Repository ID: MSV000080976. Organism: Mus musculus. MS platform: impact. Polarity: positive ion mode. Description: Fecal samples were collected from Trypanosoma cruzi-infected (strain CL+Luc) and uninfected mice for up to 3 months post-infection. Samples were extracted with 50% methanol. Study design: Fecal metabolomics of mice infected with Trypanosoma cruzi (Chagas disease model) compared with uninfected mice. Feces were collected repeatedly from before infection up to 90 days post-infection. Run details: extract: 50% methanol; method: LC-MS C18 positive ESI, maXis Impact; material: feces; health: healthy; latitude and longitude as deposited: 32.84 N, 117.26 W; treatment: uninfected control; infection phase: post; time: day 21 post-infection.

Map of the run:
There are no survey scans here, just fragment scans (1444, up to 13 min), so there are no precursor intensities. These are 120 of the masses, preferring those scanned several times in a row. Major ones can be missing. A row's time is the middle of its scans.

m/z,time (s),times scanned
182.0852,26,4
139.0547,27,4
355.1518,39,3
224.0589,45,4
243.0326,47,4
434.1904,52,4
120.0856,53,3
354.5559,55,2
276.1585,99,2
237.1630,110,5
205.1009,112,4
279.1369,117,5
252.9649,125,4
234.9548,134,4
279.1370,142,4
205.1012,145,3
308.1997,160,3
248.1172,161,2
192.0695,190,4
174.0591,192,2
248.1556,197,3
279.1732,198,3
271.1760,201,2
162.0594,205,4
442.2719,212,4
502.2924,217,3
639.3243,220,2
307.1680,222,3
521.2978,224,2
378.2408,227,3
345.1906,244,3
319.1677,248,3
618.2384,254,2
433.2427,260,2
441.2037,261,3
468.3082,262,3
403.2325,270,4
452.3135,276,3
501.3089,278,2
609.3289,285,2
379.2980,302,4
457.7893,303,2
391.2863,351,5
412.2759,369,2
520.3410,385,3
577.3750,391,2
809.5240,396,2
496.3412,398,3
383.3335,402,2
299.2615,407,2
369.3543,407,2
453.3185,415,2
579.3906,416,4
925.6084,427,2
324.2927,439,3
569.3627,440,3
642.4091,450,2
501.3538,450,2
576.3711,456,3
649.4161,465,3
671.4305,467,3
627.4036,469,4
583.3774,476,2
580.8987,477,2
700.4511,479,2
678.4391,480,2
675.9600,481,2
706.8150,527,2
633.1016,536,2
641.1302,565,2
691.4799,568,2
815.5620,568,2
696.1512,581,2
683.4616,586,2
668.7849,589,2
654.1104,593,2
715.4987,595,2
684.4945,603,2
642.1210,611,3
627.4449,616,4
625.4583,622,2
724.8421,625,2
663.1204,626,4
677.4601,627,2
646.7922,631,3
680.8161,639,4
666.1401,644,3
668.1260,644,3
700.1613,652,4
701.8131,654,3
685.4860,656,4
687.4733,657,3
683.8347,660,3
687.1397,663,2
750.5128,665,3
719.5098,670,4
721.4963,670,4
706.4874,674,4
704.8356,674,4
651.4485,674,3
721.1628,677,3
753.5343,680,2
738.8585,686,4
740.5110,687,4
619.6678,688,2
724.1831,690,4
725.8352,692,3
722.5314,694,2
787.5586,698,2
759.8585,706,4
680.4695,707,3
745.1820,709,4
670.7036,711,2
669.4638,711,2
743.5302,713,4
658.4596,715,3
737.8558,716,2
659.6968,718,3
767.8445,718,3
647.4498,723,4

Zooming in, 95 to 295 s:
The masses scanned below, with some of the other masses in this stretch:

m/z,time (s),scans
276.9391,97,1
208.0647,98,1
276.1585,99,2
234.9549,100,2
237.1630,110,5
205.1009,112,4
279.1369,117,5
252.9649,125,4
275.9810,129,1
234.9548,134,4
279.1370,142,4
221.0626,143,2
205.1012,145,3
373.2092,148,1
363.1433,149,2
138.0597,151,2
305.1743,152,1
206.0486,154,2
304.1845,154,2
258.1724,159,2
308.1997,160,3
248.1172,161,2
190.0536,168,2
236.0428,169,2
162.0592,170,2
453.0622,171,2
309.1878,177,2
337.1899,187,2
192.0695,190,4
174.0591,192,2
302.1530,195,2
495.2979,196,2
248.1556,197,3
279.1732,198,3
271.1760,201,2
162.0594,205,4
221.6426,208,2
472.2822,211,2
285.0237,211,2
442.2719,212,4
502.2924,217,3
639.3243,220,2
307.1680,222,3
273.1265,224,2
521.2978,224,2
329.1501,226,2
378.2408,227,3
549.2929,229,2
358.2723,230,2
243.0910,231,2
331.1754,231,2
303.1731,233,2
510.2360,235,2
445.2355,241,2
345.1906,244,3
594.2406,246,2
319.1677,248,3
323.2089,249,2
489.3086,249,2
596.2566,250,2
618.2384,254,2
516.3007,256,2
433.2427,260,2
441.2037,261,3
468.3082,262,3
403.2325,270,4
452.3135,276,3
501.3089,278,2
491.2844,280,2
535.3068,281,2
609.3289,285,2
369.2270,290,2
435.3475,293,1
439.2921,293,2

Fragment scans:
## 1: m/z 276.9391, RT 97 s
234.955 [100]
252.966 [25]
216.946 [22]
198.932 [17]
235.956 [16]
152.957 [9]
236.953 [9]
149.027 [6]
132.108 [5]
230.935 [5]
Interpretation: Reads as inorganic or metal-containing ion.

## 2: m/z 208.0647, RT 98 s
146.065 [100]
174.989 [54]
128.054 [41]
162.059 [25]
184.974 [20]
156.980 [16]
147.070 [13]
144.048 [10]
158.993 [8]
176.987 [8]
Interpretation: Ion C7H14NO4S+, likely [M+H]+ of C7H13NO4S; structure open. Class: Carboxylic acids and derivatives. This scan alone may not settle the call.

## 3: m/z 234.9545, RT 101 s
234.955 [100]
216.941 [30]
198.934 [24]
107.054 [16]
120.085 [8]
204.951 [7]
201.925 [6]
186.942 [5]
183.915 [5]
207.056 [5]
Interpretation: Reads as inorganic or metal-containing ion.

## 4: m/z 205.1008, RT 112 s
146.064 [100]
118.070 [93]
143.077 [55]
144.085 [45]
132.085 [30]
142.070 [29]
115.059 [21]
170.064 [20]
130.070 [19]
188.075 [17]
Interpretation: Ion C11H13N2O2+, likely [M+H]+ of C11H12N2O2; structure open. Much of the strong signal is not assigned to this ion.

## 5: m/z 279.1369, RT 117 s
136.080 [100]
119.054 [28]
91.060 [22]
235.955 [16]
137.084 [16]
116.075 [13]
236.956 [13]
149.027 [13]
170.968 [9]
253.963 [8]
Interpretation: Ion formula probably C14H19N2O4+. This scan alone may not settle the call. Much of the strong signal is not assigned to this ion.

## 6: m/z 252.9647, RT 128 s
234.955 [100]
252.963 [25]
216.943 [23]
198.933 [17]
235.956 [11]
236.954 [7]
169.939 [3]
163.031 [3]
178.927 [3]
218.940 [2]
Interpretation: Reads as inorganic or metal-containing ion.

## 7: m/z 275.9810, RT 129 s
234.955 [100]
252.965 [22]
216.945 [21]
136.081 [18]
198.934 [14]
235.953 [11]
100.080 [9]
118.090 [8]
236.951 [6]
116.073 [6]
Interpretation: Reads as inorganic or metal-containing ion.

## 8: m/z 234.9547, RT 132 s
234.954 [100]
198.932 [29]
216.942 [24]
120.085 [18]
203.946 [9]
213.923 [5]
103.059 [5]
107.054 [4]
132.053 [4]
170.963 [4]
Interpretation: Reads as inorganic or metal-containing ion.

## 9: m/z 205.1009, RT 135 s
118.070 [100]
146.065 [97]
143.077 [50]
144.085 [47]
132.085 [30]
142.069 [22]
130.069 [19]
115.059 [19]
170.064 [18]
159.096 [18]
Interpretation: Ion C11H13N2O2+, likely [M+H]+ of C11H12N2O2; structure open. Much of the strong signal is not assigned to this ion.

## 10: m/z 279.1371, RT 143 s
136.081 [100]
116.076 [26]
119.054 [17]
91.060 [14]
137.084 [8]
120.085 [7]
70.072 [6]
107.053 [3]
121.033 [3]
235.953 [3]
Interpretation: Ion formula C14H19N2O4+; adduct and structure open. This scan alone may not settle the call. Much of the strong signal is not assigned to this ion.

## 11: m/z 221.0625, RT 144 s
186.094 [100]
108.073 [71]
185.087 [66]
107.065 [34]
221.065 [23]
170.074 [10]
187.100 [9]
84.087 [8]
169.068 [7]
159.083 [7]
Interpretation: Ion formula probably C9H15Cl2N2+. This scan alone may not settle the call.

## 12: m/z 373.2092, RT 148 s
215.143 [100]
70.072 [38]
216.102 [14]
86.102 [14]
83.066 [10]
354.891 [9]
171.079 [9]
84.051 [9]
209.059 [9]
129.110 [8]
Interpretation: Ion formula probably C16H29N4O6+. Another ion of the same compound would help confirm this.

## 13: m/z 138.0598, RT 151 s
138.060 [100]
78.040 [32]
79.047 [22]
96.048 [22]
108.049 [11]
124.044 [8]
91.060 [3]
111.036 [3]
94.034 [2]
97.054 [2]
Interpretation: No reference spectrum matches. Formula: undetermined. Mass differences fit CH2O to 108.049, C2H2O to 96.048.

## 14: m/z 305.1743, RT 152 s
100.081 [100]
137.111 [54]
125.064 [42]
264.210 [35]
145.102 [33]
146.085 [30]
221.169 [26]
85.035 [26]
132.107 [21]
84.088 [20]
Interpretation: Ion formula probably C13H25N2O6+. This scan alone may not settle the call. Much of the strong signal is not assigned to this ion.

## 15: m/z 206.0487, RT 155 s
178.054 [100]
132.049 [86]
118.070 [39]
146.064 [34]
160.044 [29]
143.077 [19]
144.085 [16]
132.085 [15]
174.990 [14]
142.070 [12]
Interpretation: Ion C7H12NO4S+, likely [M+H]+ of C7H11NO4S; structure open. This scan alone may not settle the call.

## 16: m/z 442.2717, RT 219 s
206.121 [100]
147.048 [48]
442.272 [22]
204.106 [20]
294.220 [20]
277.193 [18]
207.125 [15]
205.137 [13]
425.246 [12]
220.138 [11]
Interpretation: Ion formula C25H36N3O4+; adduct and structure open. This scan alone may not settle the call. Much of the strong signal is not assigned to this ion.

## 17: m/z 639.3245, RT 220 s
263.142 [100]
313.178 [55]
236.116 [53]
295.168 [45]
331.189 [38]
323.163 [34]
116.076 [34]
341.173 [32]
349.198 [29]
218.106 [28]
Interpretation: Ion formula probably C30H47N4O11+.
Structure candidates for C30H46N4O11 [M+H]+, most likely first:
CC(C)CC(NC(=O)C(NCC(=O)C(O)C(O)C(O)CO)C(C)O)C(=O)NC(Cc1ccccc1)C(=O)N1CCCC1C(=O)O (in silico) 0.14
something else 0.86

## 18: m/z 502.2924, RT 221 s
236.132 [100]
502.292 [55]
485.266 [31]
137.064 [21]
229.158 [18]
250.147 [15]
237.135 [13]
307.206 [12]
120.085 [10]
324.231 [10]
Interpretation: Ion C27H40N3O6+, likely [M+H]+ of C27H39N3O6; structure open.
Structure candidates for C27H39N3O6 [M+H]+, most likely first:
COc1cc(CCC(=O)NCCCCNCCCNC(=O)CCc2ccc(O)c(OC)c2)ccc1O (in silico) 0.07
COc1cc(CCC(=O)NCCCCN(CCCN)C(=O)CCc2ccc(O)c(OC)c2)ccc1O (in silico) 0.04
COc1ccc(CCC(=O)NCCCCNCCCNC(=O)CCc2ccc(OC)c(O)c2)cc1O (in silico) 0.03
something else 0.86

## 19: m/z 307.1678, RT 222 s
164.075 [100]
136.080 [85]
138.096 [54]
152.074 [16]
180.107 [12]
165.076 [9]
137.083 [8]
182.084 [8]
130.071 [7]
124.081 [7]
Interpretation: Ion formula probably C16H23N2O4+. The call may need more than this one scan. Much of the strong signal is not assigned to this ion.

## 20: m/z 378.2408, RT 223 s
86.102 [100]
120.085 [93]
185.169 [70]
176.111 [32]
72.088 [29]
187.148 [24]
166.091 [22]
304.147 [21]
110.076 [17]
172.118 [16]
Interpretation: Ion formula probably C20H32N3O4+. Much of the strong signal is not assigned to this ion.

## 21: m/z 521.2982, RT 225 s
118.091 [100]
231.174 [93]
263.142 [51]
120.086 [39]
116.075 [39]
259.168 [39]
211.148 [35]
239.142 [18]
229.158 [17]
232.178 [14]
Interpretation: Ion formula probably C26H41N4O7+.

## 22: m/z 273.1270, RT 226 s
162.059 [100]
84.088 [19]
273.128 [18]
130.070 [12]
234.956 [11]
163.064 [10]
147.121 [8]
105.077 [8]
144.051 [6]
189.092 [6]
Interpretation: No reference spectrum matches. Tentative formulas, best first: C12H21N2O3S+, score 0.14.

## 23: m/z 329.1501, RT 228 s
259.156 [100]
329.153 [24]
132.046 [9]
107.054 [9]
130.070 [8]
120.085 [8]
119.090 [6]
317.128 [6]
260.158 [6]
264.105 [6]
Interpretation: Ion formula probably C16H22N2NaO4+. Another ion of the same compound would help confirm this.

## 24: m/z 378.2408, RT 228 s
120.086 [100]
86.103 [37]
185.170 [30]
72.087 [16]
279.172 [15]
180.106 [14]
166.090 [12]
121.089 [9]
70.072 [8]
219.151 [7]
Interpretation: Ion formula C20H32N3O4+; adduct and structure open. This scan alone may not settle the call. Much of the strong signal is not assigned to this ion.

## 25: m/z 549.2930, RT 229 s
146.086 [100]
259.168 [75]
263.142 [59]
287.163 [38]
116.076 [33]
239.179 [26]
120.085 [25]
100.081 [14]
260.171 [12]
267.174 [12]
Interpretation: Ion formula probably C27H41N4O8+.

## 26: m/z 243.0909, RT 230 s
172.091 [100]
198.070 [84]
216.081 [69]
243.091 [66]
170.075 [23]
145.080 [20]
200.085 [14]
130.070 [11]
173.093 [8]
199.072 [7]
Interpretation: Ion formula probably C12H11N4O2+. This scan alone may not settle the call. Much of the strong signal is not assigned to this ion.

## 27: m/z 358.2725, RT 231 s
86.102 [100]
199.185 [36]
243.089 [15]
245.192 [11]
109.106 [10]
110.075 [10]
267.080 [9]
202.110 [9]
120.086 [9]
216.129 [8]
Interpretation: Ion formula probably C18H36N3O4+. Much of the strong signal is not assigned to this ion.

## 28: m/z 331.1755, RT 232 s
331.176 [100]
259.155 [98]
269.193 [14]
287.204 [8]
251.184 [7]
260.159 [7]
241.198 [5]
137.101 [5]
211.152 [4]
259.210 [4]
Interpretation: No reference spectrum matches. Tentative formulas, best first: C20H27O2S+, score 0.08.

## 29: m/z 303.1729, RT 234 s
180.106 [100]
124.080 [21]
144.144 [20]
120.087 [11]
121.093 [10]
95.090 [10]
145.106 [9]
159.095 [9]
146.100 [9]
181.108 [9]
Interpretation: Ion formula probably C17H23N2O3+. This scan alone may not settle the call. Much of the strong signal is not assigned to this ion.

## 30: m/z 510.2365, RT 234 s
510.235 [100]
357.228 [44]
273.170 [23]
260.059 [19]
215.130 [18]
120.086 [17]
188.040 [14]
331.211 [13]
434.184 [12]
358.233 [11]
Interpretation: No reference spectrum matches. Formula: undetermined.

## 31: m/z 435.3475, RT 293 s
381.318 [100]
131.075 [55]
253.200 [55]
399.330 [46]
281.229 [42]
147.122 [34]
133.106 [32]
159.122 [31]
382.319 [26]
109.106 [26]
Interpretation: Likely 5beta-Bufol, CC(CCCC(C)(O)CO)C1CCC2C3C(O)CC4CC(O)CCC4(C)C3CC(O)C12C or a close isomer (C27H48O5, [M+H-H2O]+). Much of the strong signal is not assigned to this ion.

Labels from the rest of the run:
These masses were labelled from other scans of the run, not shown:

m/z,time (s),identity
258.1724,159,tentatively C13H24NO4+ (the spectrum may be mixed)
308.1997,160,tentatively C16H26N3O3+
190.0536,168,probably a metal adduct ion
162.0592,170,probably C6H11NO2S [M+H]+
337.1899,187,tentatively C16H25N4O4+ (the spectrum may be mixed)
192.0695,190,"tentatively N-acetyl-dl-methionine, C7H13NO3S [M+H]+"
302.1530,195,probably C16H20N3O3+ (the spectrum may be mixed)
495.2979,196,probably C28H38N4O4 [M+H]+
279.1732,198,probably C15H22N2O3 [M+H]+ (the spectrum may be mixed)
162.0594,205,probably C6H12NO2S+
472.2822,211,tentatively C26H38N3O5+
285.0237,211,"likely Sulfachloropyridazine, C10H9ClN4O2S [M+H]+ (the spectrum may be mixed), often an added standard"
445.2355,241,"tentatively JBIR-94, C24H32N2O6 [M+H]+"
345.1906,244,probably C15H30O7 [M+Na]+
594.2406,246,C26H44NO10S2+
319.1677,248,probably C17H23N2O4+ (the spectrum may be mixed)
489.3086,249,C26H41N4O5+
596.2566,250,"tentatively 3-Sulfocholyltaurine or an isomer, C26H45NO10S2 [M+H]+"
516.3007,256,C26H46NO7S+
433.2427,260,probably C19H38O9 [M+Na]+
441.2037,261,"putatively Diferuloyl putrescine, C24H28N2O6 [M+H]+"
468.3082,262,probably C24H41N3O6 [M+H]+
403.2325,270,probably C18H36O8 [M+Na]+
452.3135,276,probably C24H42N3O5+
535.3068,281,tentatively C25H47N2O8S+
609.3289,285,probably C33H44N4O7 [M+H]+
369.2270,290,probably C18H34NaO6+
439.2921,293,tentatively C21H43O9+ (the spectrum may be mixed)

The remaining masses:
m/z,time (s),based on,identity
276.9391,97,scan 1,probably an inorganic or metal-containing ion
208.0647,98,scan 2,probably C7H13NO4S [M+H]+
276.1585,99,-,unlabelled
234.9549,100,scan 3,probably an inorganic or metal-containing ion
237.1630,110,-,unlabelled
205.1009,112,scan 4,probably C11H12N2O2 [M+H]+ (the spectrum may be mixed)
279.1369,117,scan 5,tentatively C14H19N2O4+ (the spectrum may be mixed)
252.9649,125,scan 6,probably an inorganic or metal-containing ion
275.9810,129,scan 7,probably an inorganic or metal-containing ion
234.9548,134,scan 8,probably an inorganic or metal-containing ion
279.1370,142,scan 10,probably C14H19N2O4+ (the spectrum may be mixed)
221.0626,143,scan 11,tentatively C9H15Cl2N2+
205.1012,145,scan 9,probably C11H12N2O2 [M+H]+ (the spectrum may be mixed)
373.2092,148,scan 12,tentatively C16H29N4O6+
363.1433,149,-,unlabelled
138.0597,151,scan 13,unlabelled
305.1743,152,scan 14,tentatively C13H25N2O6+ (the spectrum may be mixed)
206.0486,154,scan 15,probably C7H11NO4S [M+H]+
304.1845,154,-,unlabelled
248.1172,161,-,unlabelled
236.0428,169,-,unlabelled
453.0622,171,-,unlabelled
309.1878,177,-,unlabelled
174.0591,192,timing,probably [M+H-H2O]+ of the molecule that gives 192.0695 (tentatively N-acetyl-dl-methionine)
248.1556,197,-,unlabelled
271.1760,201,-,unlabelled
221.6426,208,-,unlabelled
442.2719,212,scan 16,probably C25H36N3O4+ (the spectrum may be mixed)
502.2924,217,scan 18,probably C27H39N3O6 [M+H]+
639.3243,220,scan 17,tentatively C30H47N4O11+
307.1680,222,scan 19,tentatively C16H23N2O4+ (the spectrum may be mixed)
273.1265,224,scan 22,unlabelled
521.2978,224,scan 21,tentatively C26H41N4O7+
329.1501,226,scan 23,tentatively C16H22N2NaO4+
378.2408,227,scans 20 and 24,tentatively C20H32N3O4+ (the spectrum may be mixed)
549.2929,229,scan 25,tentatively C27H41N4O8+
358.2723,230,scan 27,tentatively C18H36N3O4+ (the spectrum may be mixed)
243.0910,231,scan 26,tentatively C12H11N4O2+ (the spectrum may be mixed)
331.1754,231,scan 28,unlabelled
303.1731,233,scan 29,tentatively C17H23N2O3+ (the spectrum may be mixed)
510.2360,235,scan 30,unlabelled
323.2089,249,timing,probably [M+H]+ of the molecule that gives 345.1906 (C15H30O7)
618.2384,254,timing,probably [M+Na]+ of the molecule that gives 596.2566 (tentatively 3-Sulfocholyltaurine or an isomer)
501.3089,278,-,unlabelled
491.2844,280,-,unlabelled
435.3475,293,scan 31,"likely 5beta-Bufol or an isomer, C27H48O5 [M+H-H2O]+ (the spectrum may be mixed)"

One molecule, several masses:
- At 190 s, 2 masses probably come from one molecule, tentatively N-acetyl-dl-methionine (C7H13NO3S): 192.0695 [M+H]+ and 174.0591 [M+H-H2O]+.
- At 244 s, 2 masses probably come from one molecule, C15H30O7: 345.1906 [M+Na]+ and 323.2089 [M+H]+.
- At 250 s, 2 masses probably come from one molecule, tentatively 3-Sulfocholyltaurine or an isomer (C26H45NO10S2): 596.2566 [M+H]+ and 618.2384 [M+Na]+.